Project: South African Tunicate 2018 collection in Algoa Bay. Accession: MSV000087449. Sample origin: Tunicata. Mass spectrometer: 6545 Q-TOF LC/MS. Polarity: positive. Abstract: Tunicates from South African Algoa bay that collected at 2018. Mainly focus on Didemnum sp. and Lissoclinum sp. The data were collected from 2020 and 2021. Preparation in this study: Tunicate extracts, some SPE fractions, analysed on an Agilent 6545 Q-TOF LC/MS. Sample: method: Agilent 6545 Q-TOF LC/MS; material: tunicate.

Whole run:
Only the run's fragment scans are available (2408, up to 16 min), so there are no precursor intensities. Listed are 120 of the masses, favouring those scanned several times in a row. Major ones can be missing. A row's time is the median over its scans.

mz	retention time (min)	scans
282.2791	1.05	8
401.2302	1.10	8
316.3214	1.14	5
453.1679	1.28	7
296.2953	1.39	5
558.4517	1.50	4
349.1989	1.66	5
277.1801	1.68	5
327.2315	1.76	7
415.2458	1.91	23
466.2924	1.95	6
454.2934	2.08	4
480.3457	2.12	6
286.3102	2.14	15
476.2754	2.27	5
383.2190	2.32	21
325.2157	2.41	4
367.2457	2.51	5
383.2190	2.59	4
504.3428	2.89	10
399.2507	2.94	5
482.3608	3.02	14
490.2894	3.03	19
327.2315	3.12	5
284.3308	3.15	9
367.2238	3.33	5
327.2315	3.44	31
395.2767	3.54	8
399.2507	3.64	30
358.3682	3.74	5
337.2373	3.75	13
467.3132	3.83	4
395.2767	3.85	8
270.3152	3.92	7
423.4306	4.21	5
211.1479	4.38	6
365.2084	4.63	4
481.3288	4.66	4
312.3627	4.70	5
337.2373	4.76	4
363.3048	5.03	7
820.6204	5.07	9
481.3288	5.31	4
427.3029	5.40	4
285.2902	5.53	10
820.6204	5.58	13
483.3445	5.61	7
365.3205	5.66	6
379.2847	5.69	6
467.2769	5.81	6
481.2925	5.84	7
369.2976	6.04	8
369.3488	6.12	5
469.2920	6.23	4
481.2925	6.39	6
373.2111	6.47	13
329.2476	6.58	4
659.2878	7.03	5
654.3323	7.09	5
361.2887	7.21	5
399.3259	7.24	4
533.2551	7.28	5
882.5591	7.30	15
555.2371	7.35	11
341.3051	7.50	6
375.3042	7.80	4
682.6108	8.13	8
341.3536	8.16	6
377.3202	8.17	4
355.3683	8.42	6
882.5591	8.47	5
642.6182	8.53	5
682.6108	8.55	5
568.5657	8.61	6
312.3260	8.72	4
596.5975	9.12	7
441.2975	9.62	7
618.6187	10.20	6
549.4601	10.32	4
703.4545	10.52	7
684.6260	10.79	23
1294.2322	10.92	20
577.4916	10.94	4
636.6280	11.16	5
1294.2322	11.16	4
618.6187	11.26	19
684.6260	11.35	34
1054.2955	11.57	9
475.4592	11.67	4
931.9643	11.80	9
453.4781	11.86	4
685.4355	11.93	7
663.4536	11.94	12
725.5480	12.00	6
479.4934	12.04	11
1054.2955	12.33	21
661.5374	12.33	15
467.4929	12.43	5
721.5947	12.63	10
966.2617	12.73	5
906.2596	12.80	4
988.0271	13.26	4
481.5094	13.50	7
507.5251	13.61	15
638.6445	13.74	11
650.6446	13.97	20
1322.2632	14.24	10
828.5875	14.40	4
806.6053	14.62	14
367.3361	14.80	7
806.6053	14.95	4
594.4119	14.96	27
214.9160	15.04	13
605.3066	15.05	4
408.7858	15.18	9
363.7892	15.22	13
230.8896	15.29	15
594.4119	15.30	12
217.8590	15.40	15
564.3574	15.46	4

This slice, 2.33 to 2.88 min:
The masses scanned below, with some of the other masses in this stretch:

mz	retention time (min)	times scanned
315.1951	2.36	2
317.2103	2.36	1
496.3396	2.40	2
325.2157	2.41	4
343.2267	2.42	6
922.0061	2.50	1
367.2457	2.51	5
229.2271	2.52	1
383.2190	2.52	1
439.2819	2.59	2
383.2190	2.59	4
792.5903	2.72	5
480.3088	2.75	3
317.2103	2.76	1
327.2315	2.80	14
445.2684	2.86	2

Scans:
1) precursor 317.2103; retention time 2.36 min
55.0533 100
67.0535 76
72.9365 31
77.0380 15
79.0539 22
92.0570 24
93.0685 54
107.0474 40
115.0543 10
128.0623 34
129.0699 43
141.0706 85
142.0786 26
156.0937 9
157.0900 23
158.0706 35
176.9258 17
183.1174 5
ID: The ion is C20H29O3+.
Ranked candidates: 29% 15-deoxy-PGJ2, CCCCCC=CC=C1C(=O)C=CC1CC=CCCCC(=O)O as [M+H]+; 8% PGI2, CCCCCC(O)C=CC1C(O)CC2OC(=CCCCC(=O)O)CC21 as [M+H-2H2O]+; 6% CCC=CCCCC=C1C(=O)C=CC1CC=CCCCC(=O)O as [M+H]+; 3% 12-deoxy-J2-IsoP, CCCCCC=CCC=CC=C1C(=O)C=CC1CCCC(=O)O as [M+H]+; 3% CCCCCC=CCC1C=CC(=O)C1=CC1OC1CCCC=O as [M+H]+; 51% not listed
Peak assignments: m/z 55.0533 C4H7+; m/z 67.0535 C5H7+; m/z 77.0380 C6H5+; m/z 79.0539 C6H7+; m/z 115.0543 C9H7+; m/z 128.0623 C10H8+•; m/z 129.0699 C10H9+; m/z 141.0706 C11H9+; m/z 142.0786 C11H10+•; m/z 183.1174 C14H15+

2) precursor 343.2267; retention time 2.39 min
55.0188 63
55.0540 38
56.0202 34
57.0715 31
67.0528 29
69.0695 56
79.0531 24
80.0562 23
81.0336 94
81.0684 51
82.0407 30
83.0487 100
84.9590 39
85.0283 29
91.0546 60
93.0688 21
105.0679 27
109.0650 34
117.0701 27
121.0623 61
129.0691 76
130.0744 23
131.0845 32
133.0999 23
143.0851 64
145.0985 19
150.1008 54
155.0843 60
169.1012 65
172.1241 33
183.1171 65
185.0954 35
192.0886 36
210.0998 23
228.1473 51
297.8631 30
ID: The ion is C22H31O3+.
Peak assignments: m/z 55.0188 C3H3O+; m/z 55.0540 C4H7+; m/z 69.0695 C5H9+; m/z 81.0336 C5H5O+; m/z 83.0487 C5H7O+; m/z 85.0283 C4H5O2+; m/z 91.0546 C7H7+; m/z 109.0650 C7H9O+; m/z 117.0701 C9H9+; m/z 129.0691 C10H9+; m/z 131.0845 C10H11+; m/z 143.0851 C11H11+; m/z 169.1012 C13H13+; m/z 172.1241 C13H16+•; m/z 183.1171 C14H15+; m/z 185.0954 C13H13O+

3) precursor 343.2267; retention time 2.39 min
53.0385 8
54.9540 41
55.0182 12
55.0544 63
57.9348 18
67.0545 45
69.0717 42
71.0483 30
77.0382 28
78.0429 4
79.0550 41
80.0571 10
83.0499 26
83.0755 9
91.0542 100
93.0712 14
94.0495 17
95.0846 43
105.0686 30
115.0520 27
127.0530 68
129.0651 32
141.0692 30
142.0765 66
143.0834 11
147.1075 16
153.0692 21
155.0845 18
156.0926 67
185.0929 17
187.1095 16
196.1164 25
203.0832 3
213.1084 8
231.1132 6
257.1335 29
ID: The ion is C22H31O3+.
Peak assignments: m/z 53.0385 C4H5+; m/z 55.0182 C3H3O+; m/z 55.0544 C4H7+; m/z 67.0545 C5H7+; m/z 71.0483 C4H7O+; m/z 77.0382 C6H5+; m/z 79.0550 C6H7+; m/z 83.0499 C5H7O+; m/z 91.0542 C7H7+; m/z 95.0846 C7H11+; m/z 141.0692 C11H9+; m/z 153.0692 C12H9+; m/z 155.0845 C12H11+; m/z 156.0926 C12H12+•

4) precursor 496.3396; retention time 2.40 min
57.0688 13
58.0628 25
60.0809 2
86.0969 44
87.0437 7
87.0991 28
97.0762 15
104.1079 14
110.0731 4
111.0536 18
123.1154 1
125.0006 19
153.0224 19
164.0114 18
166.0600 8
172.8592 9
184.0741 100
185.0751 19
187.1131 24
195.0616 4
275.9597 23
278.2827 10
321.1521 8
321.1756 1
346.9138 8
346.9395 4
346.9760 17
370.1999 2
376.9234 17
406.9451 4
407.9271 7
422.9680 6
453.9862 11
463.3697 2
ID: Fragments are those of a lysophosphatidylcholine. Mass fits LPC 16:0, C24H50NO7P, as [M+H]+. The spectrum gives chain length, not branching or attachment site.
Peak assignments: m/z 86.0969 C5H12N+; m/z 87.0437 C4H7O2+; m/z 104.1079 C5H14NO+; m/z 125.0006 C2H6O4P+; m/z 164.0114 C4H7NO4P+; m/z 184.0741 C5H15NO4P+; m/z 278.2827 C19H36N+

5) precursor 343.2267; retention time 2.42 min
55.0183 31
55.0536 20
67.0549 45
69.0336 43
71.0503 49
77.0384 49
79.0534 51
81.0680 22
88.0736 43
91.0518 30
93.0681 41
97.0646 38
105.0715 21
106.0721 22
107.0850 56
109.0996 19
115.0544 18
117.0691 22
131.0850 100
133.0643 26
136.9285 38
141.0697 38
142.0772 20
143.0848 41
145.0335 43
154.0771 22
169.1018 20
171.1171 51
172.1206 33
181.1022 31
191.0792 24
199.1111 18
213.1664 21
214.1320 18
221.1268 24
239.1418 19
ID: The ion is C22H31O3+.
Peak assignments: m/z 55.0183 C3H3O+; m/z 55.0536 C4H7+; m/z 67.0549 C5H7+; m/z 69.0336 C4H5O+; m/z 77.0384 C6H5+; m/z 79.0534 C6H7+; m/z 97.0646 C6H9O+; m/z 107.0850 C8H11+; m/z 115.0544 C9H7+; m/z 117.0691 C9H9+; m/z 131.0850 C10H11+; m/z 133.0643 C9H9O+; m/z 141.0697 C11H9+; m/z 142.0772 C11H10+•; m/z 143.0848 C11H11+; m/z 154.0771 C12H10+•; m/z 169.1018 C13H13+; m/z 171.1171 C13H15+; m/z 199.1111 C14H15O+; m/z 239.1418 C17H19O+

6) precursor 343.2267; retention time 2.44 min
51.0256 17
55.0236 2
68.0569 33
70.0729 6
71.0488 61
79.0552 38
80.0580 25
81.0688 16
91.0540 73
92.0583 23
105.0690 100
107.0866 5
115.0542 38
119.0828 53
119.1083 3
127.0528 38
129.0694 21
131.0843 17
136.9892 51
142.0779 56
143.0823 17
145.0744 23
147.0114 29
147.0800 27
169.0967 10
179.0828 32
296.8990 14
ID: The ion is C22H31O3+.
Peak assignments: m/z 71.0488 C4H7O+; m/z 79.0552 C6H7+; m/z 81.0688 C6H9+; m/z 91.0540 C7H7+; m/z 105.0690 C8H9+; m/z 115.0542 C9H7+; m/z 129.0694 C10H9+; m/z 142.0779 C11H10+•; m/z 147.0800 C10H11O+

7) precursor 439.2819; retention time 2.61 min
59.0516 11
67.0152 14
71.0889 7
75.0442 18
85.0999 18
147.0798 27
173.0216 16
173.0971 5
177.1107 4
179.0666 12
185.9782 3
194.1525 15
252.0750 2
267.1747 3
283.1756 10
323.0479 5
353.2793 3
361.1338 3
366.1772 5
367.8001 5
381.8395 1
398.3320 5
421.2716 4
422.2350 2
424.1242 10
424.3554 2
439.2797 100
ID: Probably LPA 18:0, C21H43O7P, as [M+H]+.

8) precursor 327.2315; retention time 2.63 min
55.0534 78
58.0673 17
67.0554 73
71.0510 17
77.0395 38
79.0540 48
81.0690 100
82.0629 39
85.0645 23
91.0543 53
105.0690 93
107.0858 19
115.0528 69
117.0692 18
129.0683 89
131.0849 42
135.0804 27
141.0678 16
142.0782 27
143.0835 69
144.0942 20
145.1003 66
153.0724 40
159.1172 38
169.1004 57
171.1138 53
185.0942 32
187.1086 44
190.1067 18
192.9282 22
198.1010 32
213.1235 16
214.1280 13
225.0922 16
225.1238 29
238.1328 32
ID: The ion is C22H31O2+.
Peak assignments: m/z 55.0534 C4H7+; m/z 77.0395 C6H5+; m/z 79.0540 C6H7+; m/z 81.0690 C6H9+; m/z 85.0645 C5H9O+; m/z 91.0543 C7H7+; m/z 105.0690 C8H9+; m/z 107.0858 C8H11+; m/z 117.0692 C9H9+; m/z 131.0849 C10H11+; m/z 135.0804 C9H11O+; m/z 142.0782 C11H10+•; m/z 144.0942 C11H12+•; m/z 145.1003 C11H13+; m/z 159.1172 C12H15+; m/z 169.1004 C13H13+

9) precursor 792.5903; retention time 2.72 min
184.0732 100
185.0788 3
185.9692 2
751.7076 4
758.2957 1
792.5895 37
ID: ether phosphatidylcholine; PC O-38:6; C46H82NO7P; [M+H]+. Sum composition; the individual chains are not resolved.
Peak assignments: m/z 184.0732 C5H15NO4P+; m/z 792.5895 C46H83NO7P+ (precursor)

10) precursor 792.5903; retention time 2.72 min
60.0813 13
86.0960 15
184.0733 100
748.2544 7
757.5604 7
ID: Level 3: PC O-38:6 | C46H82NO7P | [M+H]+.
Peak assignments: m/z 60.0813 C3H10N+; m/z 86.0960 C5H12N+; m/z 184.0733 C5H15NO4P+

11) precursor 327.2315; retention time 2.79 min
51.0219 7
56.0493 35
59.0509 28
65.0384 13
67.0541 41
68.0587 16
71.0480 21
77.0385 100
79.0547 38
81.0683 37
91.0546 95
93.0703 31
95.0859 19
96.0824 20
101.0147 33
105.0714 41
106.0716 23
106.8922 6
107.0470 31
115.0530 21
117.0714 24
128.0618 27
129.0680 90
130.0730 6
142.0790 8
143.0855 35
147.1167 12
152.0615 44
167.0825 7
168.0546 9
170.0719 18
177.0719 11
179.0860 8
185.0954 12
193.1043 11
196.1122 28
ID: The ion is C22H31O2+.
Ranked candidates for C22H30O2 [M+H]+: 14% 3b-Hydroxydesogestrel, C#CC1(O)CCC2C3CCC4=CC(O)CCC4C3C(=C)CC21CC; 86% not listed
Peak assignments: m/z 51.0219 C4H3+; m/z 65.0384 C5H5+; m/z 67.0541 C5H7+; m/z 77.0385 C6H5+; m/z 79.0547 C6H7+; m/z 91.0546 C7H7+; m/z 93.0703 C7H9+; m/z 95.0859 C7H11+; m/z 128.0618 C10H8+•; m/z 143.0855 C11H11+; m/z 147.1167 C11H15+; m/z 152.0615 C12H8+•; m/z 170.0719 C12H10O+•; m/z 179.0860 C14H11+; m/z 185.0954 C13H13O+

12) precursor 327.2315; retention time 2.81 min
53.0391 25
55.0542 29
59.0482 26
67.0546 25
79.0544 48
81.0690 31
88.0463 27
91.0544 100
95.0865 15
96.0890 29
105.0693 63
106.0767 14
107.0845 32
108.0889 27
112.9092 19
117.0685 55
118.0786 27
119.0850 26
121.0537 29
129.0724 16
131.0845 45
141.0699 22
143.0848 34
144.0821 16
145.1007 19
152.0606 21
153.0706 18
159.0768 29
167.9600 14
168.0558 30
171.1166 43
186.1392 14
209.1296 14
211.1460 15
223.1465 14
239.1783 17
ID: The ion is C22H31O2+.
Peak assignments: m/z 53.0391 C4H5+; m/z 55.0542 C4H7+; m/z 59.0482 C3H7O+; m/z 67.0546 C5H7+; m/z 79.0544 C6H7+; m/z 81.0690 C6H9+; m/z 91.0544 C7H7+; m/z 105.0693 C8H9+; m/z 106.0767 C8H10+•; m/z 118.0786 C9H10+•; m/z 119.0850 C9H11+; m/z 131.0845 C10H11+; m/z 141.0699 C11H9+; m/z 143.0848 C11H11+; m/z 145.1007 C11H13+; m/z 153.0706 C12H9+; m/z 171.1166 C13H15+; m/z 186.1392 C14H18+•; m/z 239.1783 C18H23+

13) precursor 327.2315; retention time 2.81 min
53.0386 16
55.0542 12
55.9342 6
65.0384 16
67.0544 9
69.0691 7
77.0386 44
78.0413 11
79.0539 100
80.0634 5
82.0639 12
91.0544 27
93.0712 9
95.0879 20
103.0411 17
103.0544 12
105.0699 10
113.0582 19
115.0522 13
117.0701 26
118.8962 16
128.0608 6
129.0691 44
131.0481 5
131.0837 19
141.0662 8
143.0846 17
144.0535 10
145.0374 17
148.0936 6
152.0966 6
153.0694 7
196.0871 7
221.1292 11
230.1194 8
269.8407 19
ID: The ion is C22H31O2+.
Ranked candidates for C22H30O2 [M+H]+: 13% 3b-Hydroxydesogestrel, C#CC1(O)CCC2C3CCC4=CC(O)CCC4C3C(=C)CC21CC; 87% not listed
Peak assignments: m/z 53.0386 C4H5+; m/z 55.0542 C4H7+; m/z 65.0384 C5H5+; m/z 67.0544 C5H7+; m/z 69.0691 C5H9+; m/z 77.0386 C6H5+; m/z 79.0539 C6H7+; m/z 91.0544 C7H7+; m/z 103.0544 C8H7+; m/z 105.0699 C8H9+; m/z 117.0701 C9H9+; m/z 129.0691 C10H9+; m/z 131.0481 C9H7O+; m/z 143.0846 C11H11+; m/z 153.0694 C12H9+

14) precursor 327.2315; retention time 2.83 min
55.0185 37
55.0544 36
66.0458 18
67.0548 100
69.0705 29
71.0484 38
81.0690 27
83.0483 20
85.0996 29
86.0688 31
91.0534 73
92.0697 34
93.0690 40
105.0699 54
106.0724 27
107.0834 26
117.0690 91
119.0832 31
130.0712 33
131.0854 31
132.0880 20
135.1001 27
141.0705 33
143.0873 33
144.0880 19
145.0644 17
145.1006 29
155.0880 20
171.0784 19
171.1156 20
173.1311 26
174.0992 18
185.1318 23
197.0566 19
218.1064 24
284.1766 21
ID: The ion is C22H31O2+.
Peak assignments: m/z 55.0185 C3H3O+; m/z 55.0544 C4H7+; m/z 67.0548 C5H7+; m/z 69.0705 C5H9+; m/z 71.0484 C4H7O+; m/z 81.0690 C6H9+; m/z 83.0483 C5H7O+; m/z 91.0534 C7H7+; m/z 93.0690 C7H9+; m/z 105.0699 C8H9+; m/z 117.0690 C9H9+; m/z 131.0854 C10H11+; m/z 141.0705 C11H9+; m/z 145.0644 C10H9O+; m/z 145.1006 C11H13+; m/z 185.1318 C14H17+; m/z 284.1766 C19H24O2+•

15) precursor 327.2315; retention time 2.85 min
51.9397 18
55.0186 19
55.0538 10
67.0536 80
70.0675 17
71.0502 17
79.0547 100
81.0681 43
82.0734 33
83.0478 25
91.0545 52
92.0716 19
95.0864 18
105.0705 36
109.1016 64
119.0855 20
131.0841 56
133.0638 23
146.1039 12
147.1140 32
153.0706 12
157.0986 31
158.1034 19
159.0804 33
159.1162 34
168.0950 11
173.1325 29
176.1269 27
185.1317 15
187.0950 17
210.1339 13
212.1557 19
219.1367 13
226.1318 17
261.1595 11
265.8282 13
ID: The ion is C22H31O2+.
Peak assignments: m/z 55.0186 C3H3O+; m/z 55.0538 C4H7+; m/z 67.0536 C5H7+; m/z 79.0547 C6H7+; m/z 91.0545 C7H7+; m/z 95.0864 C7H11+; m/z 105.0705 C8H9+; m/z 109.1016 C8H13+; m/z 119.0855 C9H11+; m/z 133.0638 C9H9O+; m/z 153.0706 C12H9+; m/z 159.0804 C11H11O+; m/z 159.1162 C12H15+; m/z 173.1325 C13H17+; m/z 185.1317 C14H17+; m/z 212.1557 C16H20+•; m/z 219.1367 C14H19O2+

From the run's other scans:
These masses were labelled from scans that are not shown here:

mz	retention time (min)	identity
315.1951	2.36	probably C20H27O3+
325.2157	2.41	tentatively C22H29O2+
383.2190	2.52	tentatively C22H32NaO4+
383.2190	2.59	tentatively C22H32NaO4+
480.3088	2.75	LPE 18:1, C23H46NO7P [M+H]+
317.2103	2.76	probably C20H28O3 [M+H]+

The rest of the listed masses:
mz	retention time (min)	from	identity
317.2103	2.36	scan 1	C20H29O3+
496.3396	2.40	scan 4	LPC 16:0, C24H50NO7P [M+H]+
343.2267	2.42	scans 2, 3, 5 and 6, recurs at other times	C22H31O3+ (perhaps background, or a peak's tail)
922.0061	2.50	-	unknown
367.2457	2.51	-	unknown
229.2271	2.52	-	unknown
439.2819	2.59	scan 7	likely LPA 18:0, C21H43O7P [M+H]+
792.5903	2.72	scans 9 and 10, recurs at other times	PC O-38:6, C46H82NO7P [M+H]+ (perhaps background, or a peak's tail)
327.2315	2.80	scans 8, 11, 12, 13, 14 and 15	C22H31O2+
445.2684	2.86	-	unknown